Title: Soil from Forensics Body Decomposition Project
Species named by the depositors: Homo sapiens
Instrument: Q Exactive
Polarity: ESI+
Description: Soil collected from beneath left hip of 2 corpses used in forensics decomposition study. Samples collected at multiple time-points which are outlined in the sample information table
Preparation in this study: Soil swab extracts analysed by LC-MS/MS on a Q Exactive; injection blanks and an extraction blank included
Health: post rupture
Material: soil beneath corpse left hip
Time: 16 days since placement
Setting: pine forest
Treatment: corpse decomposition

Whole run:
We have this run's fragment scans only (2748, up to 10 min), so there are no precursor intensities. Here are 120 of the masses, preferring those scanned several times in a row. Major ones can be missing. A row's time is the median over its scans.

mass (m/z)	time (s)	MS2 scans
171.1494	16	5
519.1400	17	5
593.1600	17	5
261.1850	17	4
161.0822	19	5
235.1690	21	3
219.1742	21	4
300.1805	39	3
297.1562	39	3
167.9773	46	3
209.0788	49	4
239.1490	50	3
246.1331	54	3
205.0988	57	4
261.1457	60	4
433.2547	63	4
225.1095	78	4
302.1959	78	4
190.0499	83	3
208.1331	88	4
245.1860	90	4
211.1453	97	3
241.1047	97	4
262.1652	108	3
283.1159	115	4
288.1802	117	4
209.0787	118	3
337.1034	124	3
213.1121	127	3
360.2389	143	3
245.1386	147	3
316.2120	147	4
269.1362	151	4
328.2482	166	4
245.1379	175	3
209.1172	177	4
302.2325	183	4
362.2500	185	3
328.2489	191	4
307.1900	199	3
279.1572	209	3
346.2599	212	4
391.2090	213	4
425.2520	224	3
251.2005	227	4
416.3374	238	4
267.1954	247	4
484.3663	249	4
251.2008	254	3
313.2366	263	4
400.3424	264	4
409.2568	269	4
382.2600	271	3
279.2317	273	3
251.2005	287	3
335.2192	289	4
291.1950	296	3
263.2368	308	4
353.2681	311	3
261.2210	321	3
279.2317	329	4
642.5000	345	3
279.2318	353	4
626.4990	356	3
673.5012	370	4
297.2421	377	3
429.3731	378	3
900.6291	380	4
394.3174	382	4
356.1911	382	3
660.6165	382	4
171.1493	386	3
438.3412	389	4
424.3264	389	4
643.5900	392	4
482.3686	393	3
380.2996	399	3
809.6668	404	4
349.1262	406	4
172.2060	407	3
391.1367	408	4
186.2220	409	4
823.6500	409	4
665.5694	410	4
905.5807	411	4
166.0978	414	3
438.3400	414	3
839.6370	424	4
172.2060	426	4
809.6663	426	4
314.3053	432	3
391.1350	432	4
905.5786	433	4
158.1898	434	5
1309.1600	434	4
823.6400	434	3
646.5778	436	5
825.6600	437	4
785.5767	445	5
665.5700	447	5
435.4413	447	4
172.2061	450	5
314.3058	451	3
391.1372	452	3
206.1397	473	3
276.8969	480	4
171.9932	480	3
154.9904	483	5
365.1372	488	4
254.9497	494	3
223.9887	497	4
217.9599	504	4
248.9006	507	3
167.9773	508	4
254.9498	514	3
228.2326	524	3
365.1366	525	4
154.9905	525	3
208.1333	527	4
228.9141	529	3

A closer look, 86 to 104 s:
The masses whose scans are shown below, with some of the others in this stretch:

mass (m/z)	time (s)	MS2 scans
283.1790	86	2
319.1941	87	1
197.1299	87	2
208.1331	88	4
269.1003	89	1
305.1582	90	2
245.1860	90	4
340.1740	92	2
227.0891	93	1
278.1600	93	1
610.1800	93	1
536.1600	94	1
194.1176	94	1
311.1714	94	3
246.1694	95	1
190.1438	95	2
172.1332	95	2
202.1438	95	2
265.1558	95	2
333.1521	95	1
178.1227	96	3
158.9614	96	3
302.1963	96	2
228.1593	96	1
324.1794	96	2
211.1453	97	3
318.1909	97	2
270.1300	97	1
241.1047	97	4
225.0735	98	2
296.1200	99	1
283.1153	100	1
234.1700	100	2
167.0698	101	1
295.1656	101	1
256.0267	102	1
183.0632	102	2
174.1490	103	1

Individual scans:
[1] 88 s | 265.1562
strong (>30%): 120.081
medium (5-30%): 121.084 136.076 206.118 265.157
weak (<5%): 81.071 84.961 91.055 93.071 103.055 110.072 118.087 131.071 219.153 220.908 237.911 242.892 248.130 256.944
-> Fragments with one fitting formula: 136.076 C8H10NO+, 120.081 C8H10N+. Often a marker: 120.081 (phenylalanine immonium); isomers are possible. No formula scored well. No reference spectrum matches.

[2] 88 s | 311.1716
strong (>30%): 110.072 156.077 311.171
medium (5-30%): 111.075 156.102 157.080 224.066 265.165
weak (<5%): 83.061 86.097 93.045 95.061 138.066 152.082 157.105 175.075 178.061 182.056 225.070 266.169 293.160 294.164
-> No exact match. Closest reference: a known compound, CCCCC(=O)NC(Cc1c[nH]cn1)C(=O)O ([M+H]+ 240.1343), shifted by +71.0371 (+C3H5NO). Ion C14H23N4O4+, neutral C14H22N4O4. Treat the relationship as a lead only.
Annotated peaks: 83.061 = C4H7N2+ | 86.097 = C5H12N+ | 93.045 = C5H5N2+ | 95.061 = C5H7N2+ | 110.072 = C5H8N3+ | 138.066 = C6H8N3O+ (C8H15NO3 lost) | 156.077 = C6H10N3O2+ (C8H13NO2 lost) | 156.102 = C8H14NO2+ (C6H9N3O2 lost) | 265.165 = C13H21N4O2+ (CH2O2 lost) | 293.160 = C14H21N4O3+ (H2O lost) | 311.171 = precursor

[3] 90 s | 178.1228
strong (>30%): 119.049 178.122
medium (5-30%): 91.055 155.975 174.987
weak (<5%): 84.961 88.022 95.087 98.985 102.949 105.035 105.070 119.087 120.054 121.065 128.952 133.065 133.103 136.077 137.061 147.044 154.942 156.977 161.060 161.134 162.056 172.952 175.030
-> Ion formula C11H16NO+; adduct and structure open. Confidence 1.00.
Annotated peaks: 91.055 = C7H7+ (C4H9NO lost) | 105.070 = C8H9+ (C3H7NO lost) | 119.049 = C8H7O+ (C3H9N lost) | 121.065 = C8H9O+ (C3H7N lost) | 133.065 = C9H9O+ (C2H7N lost) | 178.122 = precursor

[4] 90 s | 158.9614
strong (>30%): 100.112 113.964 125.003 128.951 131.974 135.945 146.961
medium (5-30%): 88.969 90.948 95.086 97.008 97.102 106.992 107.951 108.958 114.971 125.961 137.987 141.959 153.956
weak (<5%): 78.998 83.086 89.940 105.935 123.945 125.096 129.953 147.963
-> Likely salt cluster ion. Confidence 0.80.

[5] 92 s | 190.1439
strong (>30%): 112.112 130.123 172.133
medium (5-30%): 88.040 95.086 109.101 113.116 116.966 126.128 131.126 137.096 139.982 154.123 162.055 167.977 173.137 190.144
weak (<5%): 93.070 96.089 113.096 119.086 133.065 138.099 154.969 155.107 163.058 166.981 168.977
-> Ion C9H20NO3+, likely [M+H]+ of C9H19NO3; structure open. Confidence 0.99. Class: Carboxylic acids and derivatives.
Annotated peaks: 88.040 = C3H6NO2+ (C6H14O lost) | 95.086 = C7H11+ | 109.101 = C8H13+ | 112.112 = C7H14N+ (C2H6O3 lost) | 126.128 = C8H16N+ (CH2O2 + H2O lost) | 130.123 = C7H16NO+ (C2H4O2 lost) | 137.096 = C9H13O+ (2 H2O + NH3 lost) | 154.123 = C9H16NO+ (2 H2O lost) | 155.107 = C9H15O2+ (H2O + NH3 lost) | 172.133 = C9H18NO2+ (H2O lost) | 190.144 = precursor
Possible structures for C9H19NO3 [M+H]+ (probability): CCCCCC(O)C(N)CC(=O)O (in silico): 0.13 | none of these: 0.87

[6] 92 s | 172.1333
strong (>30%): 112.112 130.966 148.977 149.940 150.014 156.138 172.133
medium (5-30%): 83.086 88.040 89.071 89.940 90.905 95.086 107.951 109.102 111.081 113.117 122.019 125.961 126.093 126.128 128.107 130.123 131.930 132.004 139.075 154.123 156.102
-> Ion formula C9H18NO2+; adduct and structure open. Some main peaks are unassigned, so the spectrum may be mixed.

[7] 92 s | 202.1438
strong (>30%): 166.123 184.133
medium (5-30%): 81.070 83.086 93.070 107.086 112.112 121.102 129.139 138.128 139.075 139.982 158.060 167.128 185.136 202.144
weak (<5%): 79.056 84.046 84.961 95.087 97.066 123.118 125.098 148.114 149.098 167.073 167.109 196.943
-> Ion C10H20NO3+, likely [M+H]+ of C10H19NO3; structure open. Confidence 0.77.
Annotated peaks: 81.070 = C6H9+ (C4H11NO3 lost) | 83.086 = C6H11+ (C4H9NO3 lost) | 93.070 = C7H9+ | 107.086 = C8H11+ | 112.112 = C7H14N+ (C3H6O3 lost) | 138.128 = C9H16N+ (CH2O2 + H2O lost) | 139.075 = C8H11O2+ | 166.123 = C10H16NO+ (2 H2O lost) | 184.133 = C10H18NO2+ (H2O lost) | 202.144 = precursor
Possible structures for C10H19NO3 [M+H]+ (probability): 10-amino-9-oxodecanoic acid, NCC(=O)CCCCCCCC(=O)O: 0.10 | none of these: 0.90

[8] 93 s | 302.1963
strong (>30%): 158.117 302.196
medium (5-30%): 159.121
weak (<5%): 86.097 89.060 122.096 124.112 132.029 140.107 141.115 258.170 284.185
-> [M+H]+, C15H27NO5, CC(C)C(O)(C(=O)OCC1CC[N+]2([O-])CCCC12)C(C)O, Trachelanthine [level 2]. Belongs to Organoheterocyclic compounds > Pyrrolizidines.
Annotated peaks: 122.096 = C8H12N+ (C7H16O5 lost) | 124.112 = C8H14N+ (C7H14O5 lost) | 140.107 = C8H14NO+ (piece *CC1CC[N+]2([O-])CCCC12) | 158.117 = C8H16NO2+ (piece *OCC1CC[N+]2([O-])CCCC12) | 258.170 = C13H24NO4+ (C2H4O lost) | 302.196 = precursor

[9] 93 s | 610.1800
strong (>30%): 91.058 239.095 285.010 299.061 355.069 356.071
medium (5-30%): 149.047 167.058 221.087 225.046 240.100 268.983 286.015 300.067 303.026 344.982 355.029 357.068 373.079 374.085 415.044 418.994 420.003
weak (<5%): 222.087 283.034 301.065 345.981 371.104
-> Likely siloxane background ion. Confidence 0.95.

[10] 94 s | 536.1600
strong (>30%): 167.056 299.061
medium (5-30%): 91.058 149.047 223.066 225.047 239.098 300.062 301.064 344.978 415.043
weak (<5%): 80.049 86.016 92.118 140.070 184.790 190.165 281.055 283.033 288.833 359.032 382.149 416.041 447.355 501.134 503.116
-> Likely siloxane background ion. Confidence 0.95.

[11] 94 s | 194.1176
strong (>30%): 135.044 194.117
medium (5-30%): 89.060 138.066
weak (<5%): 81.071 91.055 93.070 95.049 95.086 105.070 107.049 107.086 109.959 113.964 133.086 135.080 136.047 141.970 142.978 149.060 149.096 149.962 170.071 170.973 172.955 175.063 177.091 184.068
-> Ion formula C11H16NO2+; adduct and structure open. Confidence 0.99.
Annotated peaks: 105.070 = C8H9+ (C3H7NO2 lost) | 107.049 = C7H7O+ (C4H9NO lost) | 135.044 = C8H7O2+ (C3H9N lost) | 194.117 = precursor

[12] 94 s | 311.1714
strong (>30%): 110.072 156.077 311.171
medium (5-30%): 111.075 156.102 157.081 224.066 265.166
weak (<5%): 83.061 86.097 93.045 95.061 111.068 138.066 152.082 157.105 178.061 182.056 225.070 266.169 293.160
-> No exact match. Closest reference: a known compound, CCCCC(=O)NC(Cc1c[nH]cn1)C(=O)O ([M+H]+ 240.1343), shifted by +71.0371 (+C3H5NO). Ion C14H23N4O4+, neutral C14H22N4O4. Treat the relationship as a lead only.
Annotated peaks: 83.061 = C4H7N2+ | 86.097 = C5H12N+ | 93.045 = C5H5N2+ | 95.061 = C5H7N2+ | 110.072 = C5H8N3+ | 138.066 = C6H8N3O+ (C8H15NO3 lost) | 156.077 = C6H10N3O2+ (C8H13NO2 lost) | 156.102 = C8H14NO2+ (C6H9N3O2 lost) | 265.166 = C13H21N4O2+ (CH2O2 lost) | 293.160 = C14H21N4O3+ (H2O lost) | 311.171 = precursor

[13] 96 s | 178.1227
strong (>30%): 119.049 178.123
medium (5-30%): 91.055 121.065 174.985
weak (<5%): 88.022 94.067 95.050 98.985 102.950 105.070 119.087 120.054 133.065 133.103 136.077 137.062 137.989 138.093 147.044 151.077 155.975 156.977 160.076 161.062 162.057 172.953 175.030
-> Ion formula C11H16NO+; adduct and structure open. Confidence 1.00.
Annotated peaks: 91.055 = C7H7+ (C4H9NO lost) | 105.070 = C8H9+ (C3H7NO lost) | 119.049 = C8H7O+ (C3H9N lost) | 121.065 = C8H9O+ (C3H7N lost) | 133.065 = C9H9O+ (C2H7N lost) | 178.123 = precursor

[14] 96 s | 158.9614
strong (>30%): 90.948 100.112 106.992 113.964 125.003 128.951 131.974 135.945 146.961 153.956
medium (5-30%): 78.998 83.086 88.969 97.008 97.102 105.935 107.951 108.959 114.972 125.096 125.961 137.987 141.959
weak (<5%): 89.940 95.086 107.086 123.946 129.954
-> Likely salt cluster ion. Confidence 0.80.

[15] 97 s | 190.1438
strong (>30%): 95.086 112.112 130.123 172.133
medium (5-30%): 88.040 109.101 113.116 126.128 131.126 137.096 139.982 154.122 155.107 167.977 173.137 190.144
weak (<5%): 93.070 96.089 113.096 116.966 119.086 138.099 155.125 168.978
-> Ion C9H20NO3+, likely [M+H]+ of C9H19NO3; structure open. Confidence 1.00. Class: Carboxylic acids and derivatives.
Annotated peaks: 88.040 = C3H6NO2+ (C6H14O lost) | 93.070 = C7H9+ | 95.086 = C7H11+ | 109.101 = C8H13+ | 112.112 = C7H14N+ (C2H6O3 lost) | 126.128 = C8H16N+ (CH2O2 + H2O lost) | 130.123 = C7H16NO+ (C2H4O2 lost) | 137.096 = C9H13O+ (2 H2O + NH3 lost) | 154.122 = C9H16NO+ (2 H2O lost) | 155.107 = C9H15O2+ (H2O + NH3 lost) | 172.133 = C9H18NO2+ (H2O lost) | 190.144 = precursor
Possible structures for C9H19NO3 [M+H]+ (probability): CCCCCC(O)C(N)CC(=O)O (in silico): 0.13 | none of these: 0.87

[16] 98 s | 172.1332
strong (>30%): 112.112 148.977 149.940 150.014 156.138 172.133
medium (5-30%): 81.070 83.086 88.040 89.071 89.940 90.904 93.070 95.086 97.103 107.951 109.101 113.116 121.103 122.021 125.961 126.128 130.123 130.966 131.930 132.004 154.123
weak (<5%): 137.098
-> Ion C9H18NO2+, likely [M+H]+ of C9H17NO2; structure open.

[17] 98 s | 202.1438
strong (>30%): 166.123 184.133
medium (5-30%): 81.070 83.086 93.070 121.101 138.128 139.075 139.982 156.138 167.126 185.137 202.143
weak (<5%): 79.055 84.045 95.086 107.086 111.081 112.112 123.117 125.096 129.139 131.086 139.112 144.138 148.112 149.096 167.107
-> Ion C10H20NO3+, likely [M+H]+ of C10H19NO3; structure open. Confidence 0.79.
Annotated peaks: 81.070 = C6H9+ (C4H11NO3 lost) | 83.086 = C6H11+ (C4H9NO3 lost) | 93.070 = C7H9+ | 95.086 = C7H11+ (C3H9NO3 lost) | 111.081 = C7H11O+ (C3H9NO2 lost) | 138.128 = C9H16N+ (CH2O2 + H2O lost) | 139.075 = C8H11O2+ | 144.138 = C8H18NO+ (C2H2O2 lost) | 156.138 = C9H18NO+ (CH2O2 lost) | 166.123 = C10H16NO+ (2 H2O lost) | 184.133 = C10H18NO2+ (H2O lost) | 202.143 = precursor
Possible structures for C10H19NO3 [M+H]+ (probability): 10-amino-9-oxodecanoic acid, NCC(=O)CCCCCCCC(=O)O: 0.10 | none of these: 0.90

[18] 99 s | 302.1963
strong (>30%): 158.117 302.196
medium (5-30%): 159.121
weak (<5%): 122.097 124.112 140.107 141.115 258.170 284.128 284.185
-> [M+H]+ of Trachelanthine (C15H27NO5); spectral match. CC(C)C(O)(C(=O)OCC1CC[N+]2([O-])CCCC12)C(C)O. Class: Organoheterocyclic compounds > Pyrrolizidines.
Annotated peaks: 122.097 = C8H12N+ (C7H16O5 lost) | 124.112 = C8H14N+ (C7H14O5 lost) | 140.107 = C8H14NO+ (piece *CC1CC[N+]2([O-])CCCC12) | 158.117 = C8H16NO2+ (piece *OCC1CC[N+]2([O-])CCCC12) | 258.170 = C13H24NO4+ (C2H4O lost) | 302.196 = precursor

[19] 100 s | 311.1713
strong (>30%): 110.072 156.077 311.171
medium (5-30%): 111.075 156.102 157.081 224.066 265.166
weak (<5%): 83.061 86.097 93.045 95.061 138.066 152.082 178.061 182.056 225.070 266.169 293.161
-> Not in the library, but it fragments like a known compound (CCCCC(=O)NC(Cc1c[nH]cn1)C(=O)O) offset by +71.0371 = +C3H5NO. That gives C14H22N4O4 ([M+H]+). The formula is firmer than the structure.
Annotated peaks: 83.061 = C4H7N2+ | 86.097 = C5H12N+ | 93.045 = C5H5N2+ | 95.061 = C5H7N2+ | 110.072 = C5H8N3+ | 138.066 = C6H8N3O+ (C8H15NO3 lost) | 156.077 = C6H10N3O2+ (C8H13NO2 lost) | 156.102 = C8H14NO2+ (C6H9N3O2 lost) | 265.166 = C13H21N4O2+ (CH2O2 lost) | 293.161 = C14H21N4O3+ (H2O lost) | 311.171 = precursor

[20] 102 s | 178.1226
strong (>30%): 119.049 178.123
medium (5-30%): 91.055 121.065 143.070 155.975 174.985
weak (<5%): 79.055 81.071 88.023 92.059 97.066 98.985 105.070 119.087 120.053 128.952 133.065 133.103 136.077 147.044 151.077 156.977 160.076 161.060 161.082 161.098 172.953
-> Ion formula C11H16NO+; adduct and structure open. Confidence 1.00.
Annotated peaks: 79.055 = C6H7+ (C5H9NO lost) | 91.055 = C7H7+ (C4H9NO lost) | 105.070 = C8H9+ (C3H7NO lost) | 119.049 = C8H7O+ (C3H9N lost) | 121.065 = C8H9O+ (C3H7N lost) | 133.065 = C9H9O+ (C2H7N lost) | 136.077 = C8H10NO+ (C3H6 lost) | 178.123 = precursor

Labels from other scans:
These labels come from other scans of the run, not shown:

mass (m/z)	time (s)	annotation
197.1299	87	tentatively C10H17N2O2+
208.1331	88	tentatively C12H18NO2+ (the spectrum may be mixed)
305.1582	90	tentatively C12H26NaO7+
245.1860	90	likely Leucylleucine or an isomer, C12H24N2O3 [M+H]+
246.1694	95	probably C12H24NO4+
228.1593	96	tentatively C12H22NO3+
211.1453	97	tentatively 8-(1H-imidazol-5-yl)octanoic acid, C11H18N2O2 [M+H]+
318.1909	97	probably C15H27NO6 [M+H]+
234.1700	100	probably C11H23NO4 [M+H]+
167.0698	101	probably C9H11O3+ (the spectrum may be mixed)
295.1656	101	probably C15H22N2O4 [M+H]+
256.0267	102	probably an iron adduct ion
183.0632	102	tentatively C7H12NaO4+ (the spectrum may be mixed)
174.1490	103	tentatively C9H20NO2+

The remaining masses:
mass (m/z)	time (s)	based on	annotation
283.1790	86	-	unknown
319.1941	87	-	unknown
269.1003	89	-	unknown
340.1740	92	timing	probably [M+Na]+ of the molecule that gives 318.1909 (C15H27NO6)
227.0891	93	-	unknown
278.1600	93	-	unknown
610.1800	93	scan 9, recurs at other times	probably a siloxane background ion (perhaps background, or a peak's tail)
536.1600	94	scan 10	probably a siloxane background ion
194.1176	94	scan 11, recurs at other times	C11H16NO2+ (perhaps background, or a peak's tail)
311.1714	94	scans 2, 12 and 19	probably C14H22N4O4 [M+H]+
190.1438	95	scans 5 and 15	probably C9H19NO3 [M+H]+
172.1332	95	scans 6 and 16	probably C9H17NO2 [M+H]+
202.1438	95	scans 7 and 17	probably C10H19NO3 [M+H]+
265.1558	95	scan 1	unknown
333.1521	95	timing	probably [M+Na]+ of the molecule that gives 311.1714 (C14H22N4O4)
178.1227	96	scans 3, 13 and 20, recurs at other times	C11H16NO+ (perhaps background, or a peak's tail)
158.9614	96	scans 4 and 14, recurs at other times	probably a salt cluster ion (perhaps background, or a peak's tail)
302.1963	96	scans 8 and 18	putatively Trachelanthine, C15H27NO5 [M+H]+
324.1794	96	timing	probably [M+Na]+ of the molecule that gives 302.1963 (putatively Trachelanthine)
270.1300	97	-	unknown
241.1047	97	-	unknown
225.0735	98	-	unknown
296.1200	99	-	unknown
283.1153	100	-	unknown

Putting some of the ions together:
- At 94 s, 2 masses probably come from one molecule, C14H22N4O4: 311.1714 [M+H]+ and 333.1521 [M+Na]+.
- At 96 s, 2 masses probably come from one molecule, putatively Trachelanthine (C15H27NO5): 302.1963 [M+H]+ and 324.1794 [M+Na]+.
- At 97 s, 2 masses probably come from one molecule, C15H27NO6: 318.1909 [M+H]+ and 340.1740 [M+Na]+.